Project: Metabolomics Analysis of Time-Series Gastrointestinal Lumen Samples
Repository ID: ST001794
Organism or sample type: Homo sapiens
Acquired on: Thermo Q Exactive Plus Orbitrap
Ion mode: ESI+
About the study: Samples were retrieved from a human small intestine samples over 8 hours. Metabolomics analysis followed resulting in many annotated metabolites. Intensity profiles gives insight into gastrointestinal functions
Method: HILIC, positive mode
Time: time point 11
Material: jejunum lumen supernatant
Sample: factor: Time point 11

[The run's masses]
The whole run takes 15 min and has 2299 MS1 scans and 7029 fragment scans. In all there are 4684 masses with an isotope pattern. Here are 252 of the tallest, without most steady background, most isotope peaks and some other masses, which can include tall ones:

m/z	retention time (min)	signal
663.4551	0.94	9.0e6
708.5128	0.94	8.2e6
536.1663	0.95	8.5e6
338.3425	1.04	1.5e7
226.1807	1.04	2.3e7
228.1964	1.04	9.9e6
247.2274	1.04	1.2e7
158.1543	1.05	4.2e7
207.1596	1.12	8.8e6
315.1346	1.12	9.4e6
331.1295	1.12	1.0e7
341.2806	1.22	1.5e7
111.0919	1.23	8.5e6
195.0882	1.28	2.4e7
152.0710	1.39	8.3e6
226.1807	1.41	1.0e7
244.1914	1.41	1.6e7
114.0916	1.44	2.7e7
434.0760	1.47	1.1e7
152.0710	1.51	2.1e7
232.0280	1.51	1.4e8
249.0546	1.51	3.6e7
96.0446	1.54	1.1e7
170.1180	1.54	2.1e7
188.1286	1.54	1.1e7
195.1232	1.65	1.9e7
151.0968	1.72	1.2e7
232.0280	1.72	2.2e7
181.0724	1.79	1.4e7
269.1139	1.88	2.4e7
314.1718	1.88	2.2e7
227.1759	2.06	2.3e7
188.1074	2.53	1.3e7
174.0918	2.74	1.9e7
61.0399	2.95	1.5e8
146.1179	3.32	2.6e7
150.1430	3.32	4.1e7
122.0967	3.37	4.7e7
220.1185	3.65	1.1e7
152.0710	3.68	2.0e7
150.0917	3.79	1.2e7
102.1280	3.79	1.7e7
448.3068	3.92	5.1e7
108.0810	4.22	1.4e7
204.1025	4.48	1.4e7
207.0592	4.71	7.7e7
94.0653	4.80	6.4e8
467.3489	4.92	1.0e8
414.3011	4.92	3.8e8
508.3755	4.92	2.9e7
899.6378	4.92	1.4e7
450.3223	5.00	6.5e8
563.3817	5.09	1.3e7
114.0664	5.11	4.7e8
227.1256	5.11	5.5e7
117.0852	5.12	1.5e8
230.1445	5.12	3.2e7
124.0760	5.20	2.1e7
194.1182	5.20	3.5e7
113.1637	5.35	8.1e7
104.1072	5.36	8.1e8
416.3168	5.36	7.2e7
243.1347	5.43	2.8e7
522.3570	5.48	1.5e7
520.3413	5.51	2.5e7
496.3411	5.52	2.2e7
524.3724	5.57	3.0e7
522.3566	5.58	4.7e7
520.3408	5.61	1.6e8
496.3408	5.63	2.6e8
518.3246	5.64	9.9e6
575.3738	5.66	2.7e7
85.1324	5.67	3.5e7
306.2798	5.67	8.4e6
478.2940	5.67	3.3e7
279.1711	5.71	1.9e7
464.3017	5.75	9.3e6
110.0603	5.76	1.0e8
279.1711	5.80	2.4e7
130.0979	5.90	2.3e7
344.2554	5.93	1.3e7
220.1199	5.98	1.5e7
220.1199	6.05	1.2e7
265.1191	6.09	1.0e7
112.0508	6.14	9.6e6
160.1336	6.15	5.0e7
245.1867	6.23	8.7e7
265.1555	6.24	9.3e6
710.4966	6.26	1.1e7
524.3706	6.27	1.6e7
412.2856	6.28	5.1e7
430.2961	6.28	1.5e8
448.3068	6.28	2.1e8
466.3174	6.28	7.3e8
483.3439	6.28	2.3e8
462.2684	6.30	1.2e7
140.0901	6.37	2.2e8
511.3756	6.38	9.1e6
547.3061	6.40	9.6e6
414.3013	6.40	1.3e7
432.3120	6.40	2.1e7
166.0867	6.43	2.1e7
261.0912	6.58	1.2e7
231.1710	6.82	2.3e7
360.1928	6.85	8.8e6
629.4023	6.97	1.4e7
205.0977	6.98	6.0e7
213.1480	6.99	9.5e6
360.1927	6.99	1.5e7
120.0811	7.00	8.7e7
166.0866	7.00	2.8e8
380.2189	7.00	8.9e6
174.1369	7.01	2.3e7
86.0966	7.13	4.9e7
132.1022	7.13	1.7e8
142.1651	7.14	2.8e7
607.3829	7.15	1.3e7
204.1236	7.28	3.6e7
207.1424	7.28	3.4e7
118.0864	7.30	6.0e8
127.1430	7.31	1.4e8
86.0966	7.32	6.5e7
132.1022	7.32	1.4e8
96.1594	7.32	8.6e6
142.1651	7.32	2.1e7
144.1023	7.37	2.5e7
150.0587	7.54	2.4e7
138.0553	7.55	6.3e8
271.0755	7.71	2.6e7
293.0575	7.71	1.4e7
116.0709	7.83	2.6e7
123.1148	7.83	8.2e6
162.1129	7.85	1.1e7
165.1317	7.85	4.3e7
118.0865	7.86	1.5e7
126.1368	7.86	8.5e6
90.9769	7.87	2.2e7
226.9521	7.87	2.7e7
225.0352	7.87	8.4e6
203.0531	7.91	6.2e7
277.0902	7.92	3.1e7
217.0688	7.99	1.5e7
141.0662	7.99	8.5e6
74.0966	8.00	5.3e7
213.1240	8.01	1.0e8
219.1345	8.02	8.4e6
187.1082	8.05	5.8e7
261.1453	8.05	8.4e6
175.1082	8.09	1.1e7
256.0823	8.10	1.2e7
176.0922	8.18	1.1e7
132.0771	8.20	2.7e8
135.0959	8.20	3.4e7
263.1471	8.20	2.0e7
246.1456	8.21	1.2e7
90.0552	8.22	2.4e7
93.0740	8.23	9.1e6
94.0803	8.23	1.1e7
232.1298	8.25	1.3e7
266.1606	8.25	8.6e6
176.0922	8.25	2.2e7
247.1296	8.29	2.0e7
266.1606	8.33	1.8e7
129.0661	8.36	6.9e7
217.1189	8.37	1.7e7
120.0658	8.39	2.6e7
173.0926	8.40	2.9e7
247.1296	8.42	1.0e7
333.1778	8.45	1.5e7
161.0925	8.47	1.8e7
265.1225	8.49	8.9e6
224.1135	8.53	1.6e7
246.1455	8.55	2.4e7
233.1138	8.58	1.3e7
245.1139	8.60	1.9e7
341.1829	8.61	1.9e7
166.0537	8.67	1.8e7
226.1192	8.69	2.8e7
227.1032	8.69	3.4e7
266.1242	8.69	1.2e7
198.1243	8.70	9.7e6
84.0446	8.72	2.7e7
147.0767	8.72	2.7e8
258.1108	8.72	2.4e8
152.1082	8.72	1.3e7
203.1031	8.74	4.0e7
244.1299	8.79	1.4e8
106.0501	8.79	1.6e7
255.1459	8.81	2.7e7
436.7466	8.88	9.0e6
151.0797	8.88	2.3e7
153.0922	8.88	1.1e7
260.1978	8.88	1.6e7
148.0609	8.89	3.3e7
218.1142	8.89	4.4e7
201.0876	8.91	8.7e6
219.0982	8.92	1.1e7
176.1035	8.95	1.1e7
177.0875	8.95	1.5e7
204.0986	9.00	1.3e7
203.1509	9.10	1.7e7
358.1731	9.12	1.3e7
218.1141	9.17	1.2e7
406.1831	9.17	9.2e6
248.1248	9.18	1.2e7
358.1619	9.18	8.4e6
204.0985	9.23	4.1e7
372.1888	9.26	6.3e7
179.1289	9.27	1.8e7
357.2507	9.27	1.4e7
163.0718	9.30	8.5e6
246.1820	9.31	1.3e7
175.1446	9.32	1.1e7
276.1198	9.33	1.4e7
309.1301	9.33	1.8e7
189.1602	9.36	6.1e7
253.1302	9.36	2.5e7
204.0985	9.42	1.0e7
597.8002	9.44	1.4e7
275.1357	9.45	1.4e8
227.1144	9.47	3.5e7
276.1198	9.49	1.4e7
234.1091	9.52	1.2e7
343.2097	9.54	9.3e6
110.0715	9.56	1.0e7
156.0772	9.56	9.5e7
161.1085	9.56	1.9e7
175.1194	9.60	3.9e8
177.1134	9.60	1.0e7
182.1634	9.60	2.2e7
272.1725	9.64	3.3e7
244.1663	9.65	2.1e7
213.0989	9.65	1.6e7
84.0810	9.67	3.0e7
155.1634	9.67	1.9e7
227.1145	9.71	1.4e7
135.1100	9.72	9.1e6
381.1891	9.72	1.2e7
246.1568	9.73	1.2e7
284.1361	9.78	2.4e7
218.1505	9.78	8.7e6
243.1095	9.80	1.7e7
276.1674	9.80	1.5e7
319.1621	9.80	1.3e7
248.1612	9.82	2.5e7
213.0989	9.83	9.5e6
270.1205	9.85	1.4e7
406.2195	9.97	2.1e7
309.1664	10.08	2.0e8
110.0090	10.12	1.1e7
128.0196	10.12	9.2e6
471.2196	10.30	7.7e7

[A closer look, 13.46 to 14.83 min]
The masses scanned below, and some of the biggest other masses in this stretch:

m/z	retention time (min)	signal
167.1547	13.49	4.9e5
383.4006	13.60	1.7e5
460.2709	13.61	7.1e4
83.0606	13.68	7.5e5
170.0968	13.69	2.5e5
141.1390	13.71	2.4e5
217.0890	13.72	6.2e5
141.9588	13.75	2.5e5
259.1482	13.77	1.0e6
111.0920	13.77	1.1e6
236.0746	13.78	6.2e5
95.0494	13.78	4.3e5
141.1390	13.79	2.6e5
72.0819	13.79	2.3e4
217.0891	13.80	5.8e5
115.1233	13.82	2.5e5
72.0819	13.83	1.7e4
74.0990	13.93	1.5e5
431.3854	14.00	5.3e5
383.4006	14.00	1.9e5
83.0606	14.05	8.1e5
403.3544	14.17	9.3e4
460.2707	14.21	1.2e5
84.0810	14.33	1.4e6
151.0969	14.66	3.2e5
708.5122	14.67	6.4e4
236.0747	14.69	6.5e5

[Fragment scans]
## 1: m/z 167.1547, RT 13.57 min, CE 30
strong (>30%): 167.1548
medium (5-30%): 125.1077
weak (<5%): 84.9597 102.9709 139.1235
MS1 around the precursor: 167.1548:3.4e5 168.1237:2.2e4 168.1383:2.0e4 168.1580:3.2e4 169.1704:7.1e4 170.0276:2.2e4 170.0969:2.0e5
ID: Composition C10H19N2+; not identified further. Confidence 0.99.
Annotated peaks:
167.1548 C10H19N2+ (precursor)
139.1235 C8H15N2+ loss of C2H4
125.1077 C7H13N2+ loss of C3H6

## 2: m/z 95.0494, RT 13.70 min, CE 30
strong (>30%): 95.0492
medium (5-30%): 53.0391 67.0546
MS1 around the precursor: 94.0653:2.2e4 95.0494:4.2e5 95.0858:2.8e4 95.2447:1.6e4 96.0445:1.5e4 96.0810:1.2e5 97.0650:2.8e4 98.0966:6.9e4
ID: Likely formula C6H6O ([M+H]+, ion C6H7O+). Confidence 0.86.
Possible structures for C6H6O [M+H]+ (probability):
Phenol, Oc1ccccc1 0.41
bicyclo[2.2.0]hex-5-en-2-one, O=C1CC2C=CC12 0.04
not listed 0.55
Annotated peaks:
95.0492 C6H7O+ (precursor)
67.0546 C5H7+ loss of CO
53.0391 C4H5+ loss of C2H2O

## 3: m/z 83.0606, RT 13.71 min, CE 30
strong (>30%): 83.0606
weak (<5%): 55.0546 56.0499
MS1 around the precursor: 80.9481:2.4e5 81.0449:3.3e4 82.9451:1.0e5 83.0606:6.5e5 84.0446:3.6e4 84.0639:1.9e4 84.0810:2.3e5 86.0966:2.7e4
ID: Likely formula C4H6N2 ([M+H]+, ion C4H7N2+). Confidence 0.93.
Possible structures for C4H6N2 [M+H]+ (probability):
Fomepizole, Cc1cn[nH]c1 0.35
4-methylimidazole, Cc1cnc[nH]1 0.05
N-methylpyrazole, Cn1cccn1 0.04
5-methyl-1H-pyrazole, Cc1ccn[nH]1 0.03
1-Methylimidazole, Cn1ccnc1 0.03
not listed 0.50
Annotated peaks:
83.0606 C4H7N2+ (precursor)
56.0499 C3H6N+ loss of HCN

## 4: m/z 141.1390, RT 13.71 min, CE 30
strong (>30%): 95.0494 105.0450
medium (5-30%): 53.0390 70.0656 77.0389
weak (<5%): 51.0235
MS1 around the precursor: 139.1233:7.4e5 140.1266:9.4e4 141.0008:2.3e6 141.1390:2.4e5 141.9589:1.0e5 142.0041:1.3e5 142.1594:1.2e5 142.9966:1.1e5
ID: Likely formula C8H16N2 ([M+H]+, ion C8H17N2+). Some main peaks are unassigned, so the spectrum may be mixed. The spectrum may be mixed.

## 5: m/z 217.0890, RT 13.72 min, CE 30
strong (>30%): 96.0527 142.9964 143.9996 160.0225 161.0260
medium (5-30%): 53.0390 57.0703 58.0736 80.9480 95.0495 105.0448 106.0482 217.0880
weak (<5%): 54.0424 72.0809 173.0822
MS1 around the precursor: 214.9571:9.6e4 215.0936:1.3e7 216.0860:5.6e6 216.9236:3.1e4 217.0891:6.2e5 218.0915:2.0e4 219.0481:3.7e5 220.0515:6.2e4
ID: Losses from the precursor: C4H8 to 161.0260. Low-mass fragments fit 95.0495 C6H7O+, 57.0703 C4H9+, 53.0390 C4H5+. Formula: undetermined. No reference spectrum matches.

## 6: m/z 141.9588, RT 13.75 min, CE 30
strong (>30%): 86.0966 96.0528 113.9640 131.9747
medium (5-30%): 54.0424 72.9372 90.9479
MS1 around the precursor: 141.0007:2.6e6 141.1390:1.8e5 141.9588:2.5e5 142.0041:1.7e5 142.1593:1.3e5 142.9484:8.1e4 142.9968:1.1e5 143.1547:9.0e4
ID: Reads as inorganic or metal-containing ion. Confidence 0.80. The spectrum may be mixed.

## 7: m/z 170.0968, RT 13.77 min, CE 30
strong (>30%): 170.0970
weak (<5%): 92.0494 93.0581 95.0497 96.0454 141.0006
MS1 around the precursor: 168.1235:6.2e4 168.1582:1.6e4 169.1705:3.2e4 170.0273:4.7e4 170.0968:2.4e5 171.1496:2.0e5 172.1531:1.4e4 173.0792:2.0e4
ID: Composition C12H12N+; not identified further.

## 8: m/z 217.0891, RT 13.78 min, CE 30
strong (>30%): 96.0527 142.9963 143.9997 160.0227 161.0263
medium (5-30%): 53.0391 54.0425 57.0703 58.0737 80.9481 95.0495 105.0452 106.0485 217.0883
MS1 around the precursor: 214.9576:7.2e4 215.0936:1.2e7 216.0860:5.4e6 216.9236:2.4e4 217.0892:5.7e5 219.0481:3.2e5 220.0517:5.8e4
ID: Reads as magnesium adduct ion (MgC4H16N3O4Na+). Confidence 0.55.

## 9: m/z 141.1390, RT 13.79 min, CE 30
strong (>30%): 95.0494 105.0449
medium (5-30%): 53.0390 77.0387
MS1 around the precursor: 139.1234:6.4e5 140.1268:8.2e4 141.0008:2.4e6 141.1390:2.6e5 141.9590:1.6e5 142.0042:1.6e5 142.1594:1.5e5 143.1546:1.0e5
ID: Likely formula C8H16N2 ([M+H]+, ion C8H17N2+). Some main peaks are unassigned, so the spectrum may be mixed. The spectrum may be mixed.

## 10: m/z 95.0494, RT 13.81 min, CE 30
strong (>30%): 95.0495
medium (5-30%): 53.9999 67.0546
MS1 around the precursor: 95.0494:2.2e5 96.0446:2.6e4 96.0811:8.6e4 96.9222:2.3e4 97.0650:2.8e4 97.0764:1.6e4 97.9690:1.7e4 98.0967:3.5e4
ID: Tentatively Phenol, Oc1ccccc1 (C6H6O, [M+H]+). A better scan would help confirm this. Confidence 0.64.
Possible structures for C6H6O [M+H]+ (probability):
Phenol, Oc1ccccc1 0.64
bicyclo[2.2.0]hex-5-en-2-one, O=C1CC2C=CC12 0.03
not listed 0.33
Annotated peaks:
95.0495 C6H7O+ (precursor)
67.0546 C5H7+ loss of CO

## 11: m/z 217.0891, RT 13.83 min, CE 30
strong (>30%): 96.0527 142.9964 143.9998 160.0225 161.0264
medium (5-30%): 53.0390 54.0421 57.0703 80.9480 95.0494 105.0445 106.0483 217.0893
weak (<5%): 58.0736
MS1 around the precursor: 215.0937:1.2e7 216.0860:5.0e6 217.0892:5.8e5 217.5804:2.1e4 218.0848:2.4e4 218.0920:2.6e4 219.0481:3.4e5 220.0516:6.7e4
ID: Reads as magnesium adduct ion (MgC4H16N3O4Na+). Confidence 0.55.

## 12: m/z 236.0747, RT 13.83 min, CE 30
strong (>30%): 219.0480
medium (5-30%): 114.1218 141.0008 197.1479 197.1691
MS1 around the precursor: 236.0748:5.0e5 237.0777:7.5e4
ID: Ion formula probably C12H14NO2S+. Confidence 0.70.
Annotated peaks:
219.0480 C12H11O2S+ loss of NH3
141.0008 C6H5O2S+ loss of C6H9N

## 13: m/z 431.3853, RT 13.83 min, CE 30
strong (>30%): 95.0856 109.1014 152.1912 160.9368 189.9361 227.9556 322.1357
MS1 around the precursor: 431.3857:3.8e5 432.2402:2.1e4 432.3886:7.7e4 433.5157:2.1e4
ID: Ion formula probably C24H51N2O4+. A better scan would help confirm this. Some main peaks are unassigned, so the spectrum may be mixed.

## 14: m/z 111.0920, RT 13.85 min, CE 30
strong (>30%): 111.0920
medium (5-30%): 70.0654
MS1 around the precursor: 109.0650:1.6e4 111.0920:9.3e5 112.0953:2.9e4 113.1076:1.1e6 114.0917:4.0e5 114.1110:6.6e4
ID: Composition C6H11N2+; not identified further. A better scan would help confirm this. Confidence 0.96.
Annotated peaks:
111.0920 C6H11N2+ (precursor)
70.0654 C4H8N+ loss of C2H3N

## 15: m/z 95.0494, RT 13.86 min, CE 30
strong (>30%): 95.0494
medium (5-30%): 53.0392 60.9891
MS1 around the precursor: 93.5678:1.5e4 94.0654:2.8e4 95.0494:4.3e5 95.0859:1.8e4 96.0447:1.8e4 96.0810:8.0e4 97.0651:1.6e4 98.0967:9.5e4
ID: Tentatively Phenol, Oc1ccccc1 (C6H6O, [M+H]+). A better scan would help confirm this. Confidence 0.61.
Possible structures for C6H6O [M+H]+ (probability):
Phenol, Oc1ccccc1 0.61
bicyclo[2.2.0]hex-5-en-2-one, O=C1CC2C=CC12 0.07
hex-3-en-5-yn-2-one, C#CC=CC(C)=O 0.03
not listed 0.29
Annotated peaks:
95.0494 C6H7O+ (precursor)
53.0392 C4H5+ loss of C2H2O

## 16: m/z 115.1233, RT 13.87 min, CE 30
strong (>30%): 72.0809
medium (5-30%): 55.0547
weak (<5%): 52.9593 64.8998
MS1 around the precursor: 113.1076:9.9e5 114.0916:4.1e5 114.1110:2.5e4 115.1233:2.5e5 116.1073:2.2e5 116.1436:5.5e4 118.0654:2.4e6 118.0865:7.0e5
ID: Likely formula C6H14N2 ([M+H]+, ion C6H15N2+). Confidence 0.83.
Annotated peaks:
72.0809 C4H10N+ loss of C2H5N
55.0547 C4H7+ loss of C2H8N2

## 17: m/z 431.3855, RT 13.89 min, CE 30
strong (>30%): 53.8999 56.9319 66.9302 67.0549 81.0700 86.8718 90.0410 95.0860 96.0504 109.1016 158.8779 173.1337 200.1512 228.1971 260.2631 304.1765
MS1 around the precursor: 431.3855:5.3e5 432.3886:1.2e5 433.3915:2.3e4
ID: Ion formula probably C24H51N2O4+. A better scan would help confirm this.

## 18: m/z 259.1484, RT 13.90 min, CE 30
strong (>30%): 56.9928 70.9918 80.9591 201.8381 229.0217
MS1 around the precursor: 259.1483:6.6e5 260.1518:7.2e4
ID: Reads as inorganic or metal-containing ion. A better scan would help confirm this. Confidence 0.78.

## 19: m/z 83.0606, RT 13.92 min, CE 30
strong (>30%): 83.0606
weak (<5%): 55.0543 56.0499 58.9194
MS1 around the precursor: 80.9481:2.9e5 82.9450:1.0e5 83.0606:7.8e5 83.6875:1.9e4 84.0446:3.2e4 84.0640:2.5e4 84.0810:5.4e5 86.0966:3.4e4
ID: Likely formula C4H6N2 ([M+H]+, ion C4H7N2+). Confidence 0.84.
Possible structures for C4H6N2 [M+H]+ (probability):
Fomepizole, Cc1cn[nH]c1 0.33
1-Methylimidazole, Cn1ccnc1 0.05
4-methylimidazole, Cc1cnc[nH]1 0.04
not listed 0.58
Annotated peaks:
83.0606 C4H7N2+ (precursor)
56.0499 C3H6N+ loss of HCN

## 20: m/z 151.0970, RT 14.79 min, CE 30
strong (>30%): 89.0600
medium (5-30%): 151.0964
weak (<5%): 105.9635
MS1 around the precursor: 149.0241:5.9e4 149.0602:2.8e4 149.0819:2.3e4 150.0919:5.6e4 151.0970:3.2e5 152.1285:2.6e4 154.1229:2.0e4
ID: Composition C6H15O4+; not identified further. Confidence 1.00.
Possible structures for C6H14O4 [M+H]+ (probability):
Triethylene glycol, OCCOCCOCCO 0.21
not listed 0.79
Annotated peaks:
151.0964 C6H15O4+ (precursor)
89.0600 C4H9O2+ loss of C2H6O2

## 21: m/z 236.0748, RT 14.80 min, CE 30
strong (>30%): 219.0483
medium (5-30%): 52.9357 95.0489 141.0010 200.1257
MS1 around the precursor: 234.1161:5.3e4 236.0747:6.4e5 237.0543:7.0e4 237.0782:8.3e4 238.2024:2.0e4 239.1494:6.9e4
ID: [M+NH4]+ of C12H10O2S: Diphenylsulfone, O=S(=O)(c1ccccc1)c1ccccc1. Confidence 0.95. Likely class: Benzene and substituted derivatives.
Possible structures for C12H10O2S [M+NH4]+ (probability):
Diphenylsulfone, O=S(=O)(c1ccccc1)c1ccccc1 0.95
not listed 0.05
Annotated peaks:
219.0483 C12H11O2S+ loss of NH3
141.0010 C6H5O2S+ loss of C6H9N
95.0489 C6H7O+

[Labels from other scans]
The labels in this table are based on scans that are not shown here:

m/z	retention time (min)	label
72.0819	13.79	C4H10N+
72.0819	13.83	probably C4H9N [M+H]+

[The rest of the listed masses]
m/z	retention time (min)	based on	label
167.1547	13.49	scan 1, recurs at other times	C10H19N2+ (perhaps background, or a peak's tail)
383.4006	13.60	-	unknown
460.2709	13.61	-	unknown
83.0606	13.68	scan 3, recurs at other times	probably C4H6N2 [M+H]+ (perhaps background, or a peak's tail)
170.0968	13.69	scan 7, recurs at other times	probably C12H12N+ (perhaps background, or a peak's tail)
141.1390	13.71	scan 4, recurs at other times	probably C8H16N2 [M+H]+ (the spectrum may be mixed) (perhaps background, or a peak's tail)
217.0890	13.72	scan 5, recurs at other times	unknown (perhaps background, or a peak's tail)
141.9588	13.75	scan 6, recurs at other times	probably an inorganic or metal-containing ion (perhaps background, or a peak's tail)
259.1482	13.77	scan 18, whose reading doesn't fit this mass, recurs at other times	unknown (perhaps background, or a peak's tail)
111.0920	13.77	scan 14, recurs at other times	probably C6H11N2+ (perhaps background, or a peak's tail)
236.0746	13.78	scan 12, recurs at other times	tentatively C12H14NO2S+ (perhaps background, or a peak's tail)
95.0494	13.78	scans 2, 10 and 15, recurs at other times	tentatively Phenol, C6H6O [M+H]+ (perhaps background, or a peak's tail)
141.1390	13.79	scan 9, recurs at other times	probably C8H16N2 [M+H]+ (the spectrum may be mixed) (perhaps background, or a peak's tail)
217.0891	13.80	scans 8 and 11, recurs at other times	probably a magnesium adduct ion (perhaps background, or a peak's tail)
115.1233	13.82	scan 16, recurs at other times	probably C6H14N2 [M+H]+ (perhaps background, or a peak's tail)
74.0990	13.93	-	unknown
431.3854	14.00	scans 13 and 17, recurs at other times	tentatively C24H51N2O4+ (the spectrum may be mixed) (perhaps background, or a peak's tail)
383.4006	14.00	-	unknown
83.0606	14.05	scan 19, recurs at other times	probably C4H6N2 [M+H]+ (perhaps background, or a peak's tail)
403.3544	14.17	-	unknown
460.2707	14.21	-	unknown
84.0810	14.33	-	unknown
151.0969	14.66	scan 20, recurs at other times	C6H15O4+ (perhaps background, or a peak's tail)
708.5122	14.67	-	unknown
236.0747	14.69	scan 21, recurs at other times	Diphenylsulfone, C12H10O2S [M+NH4]+, usually a lab contaminant (perhaps background, or a peak's tail)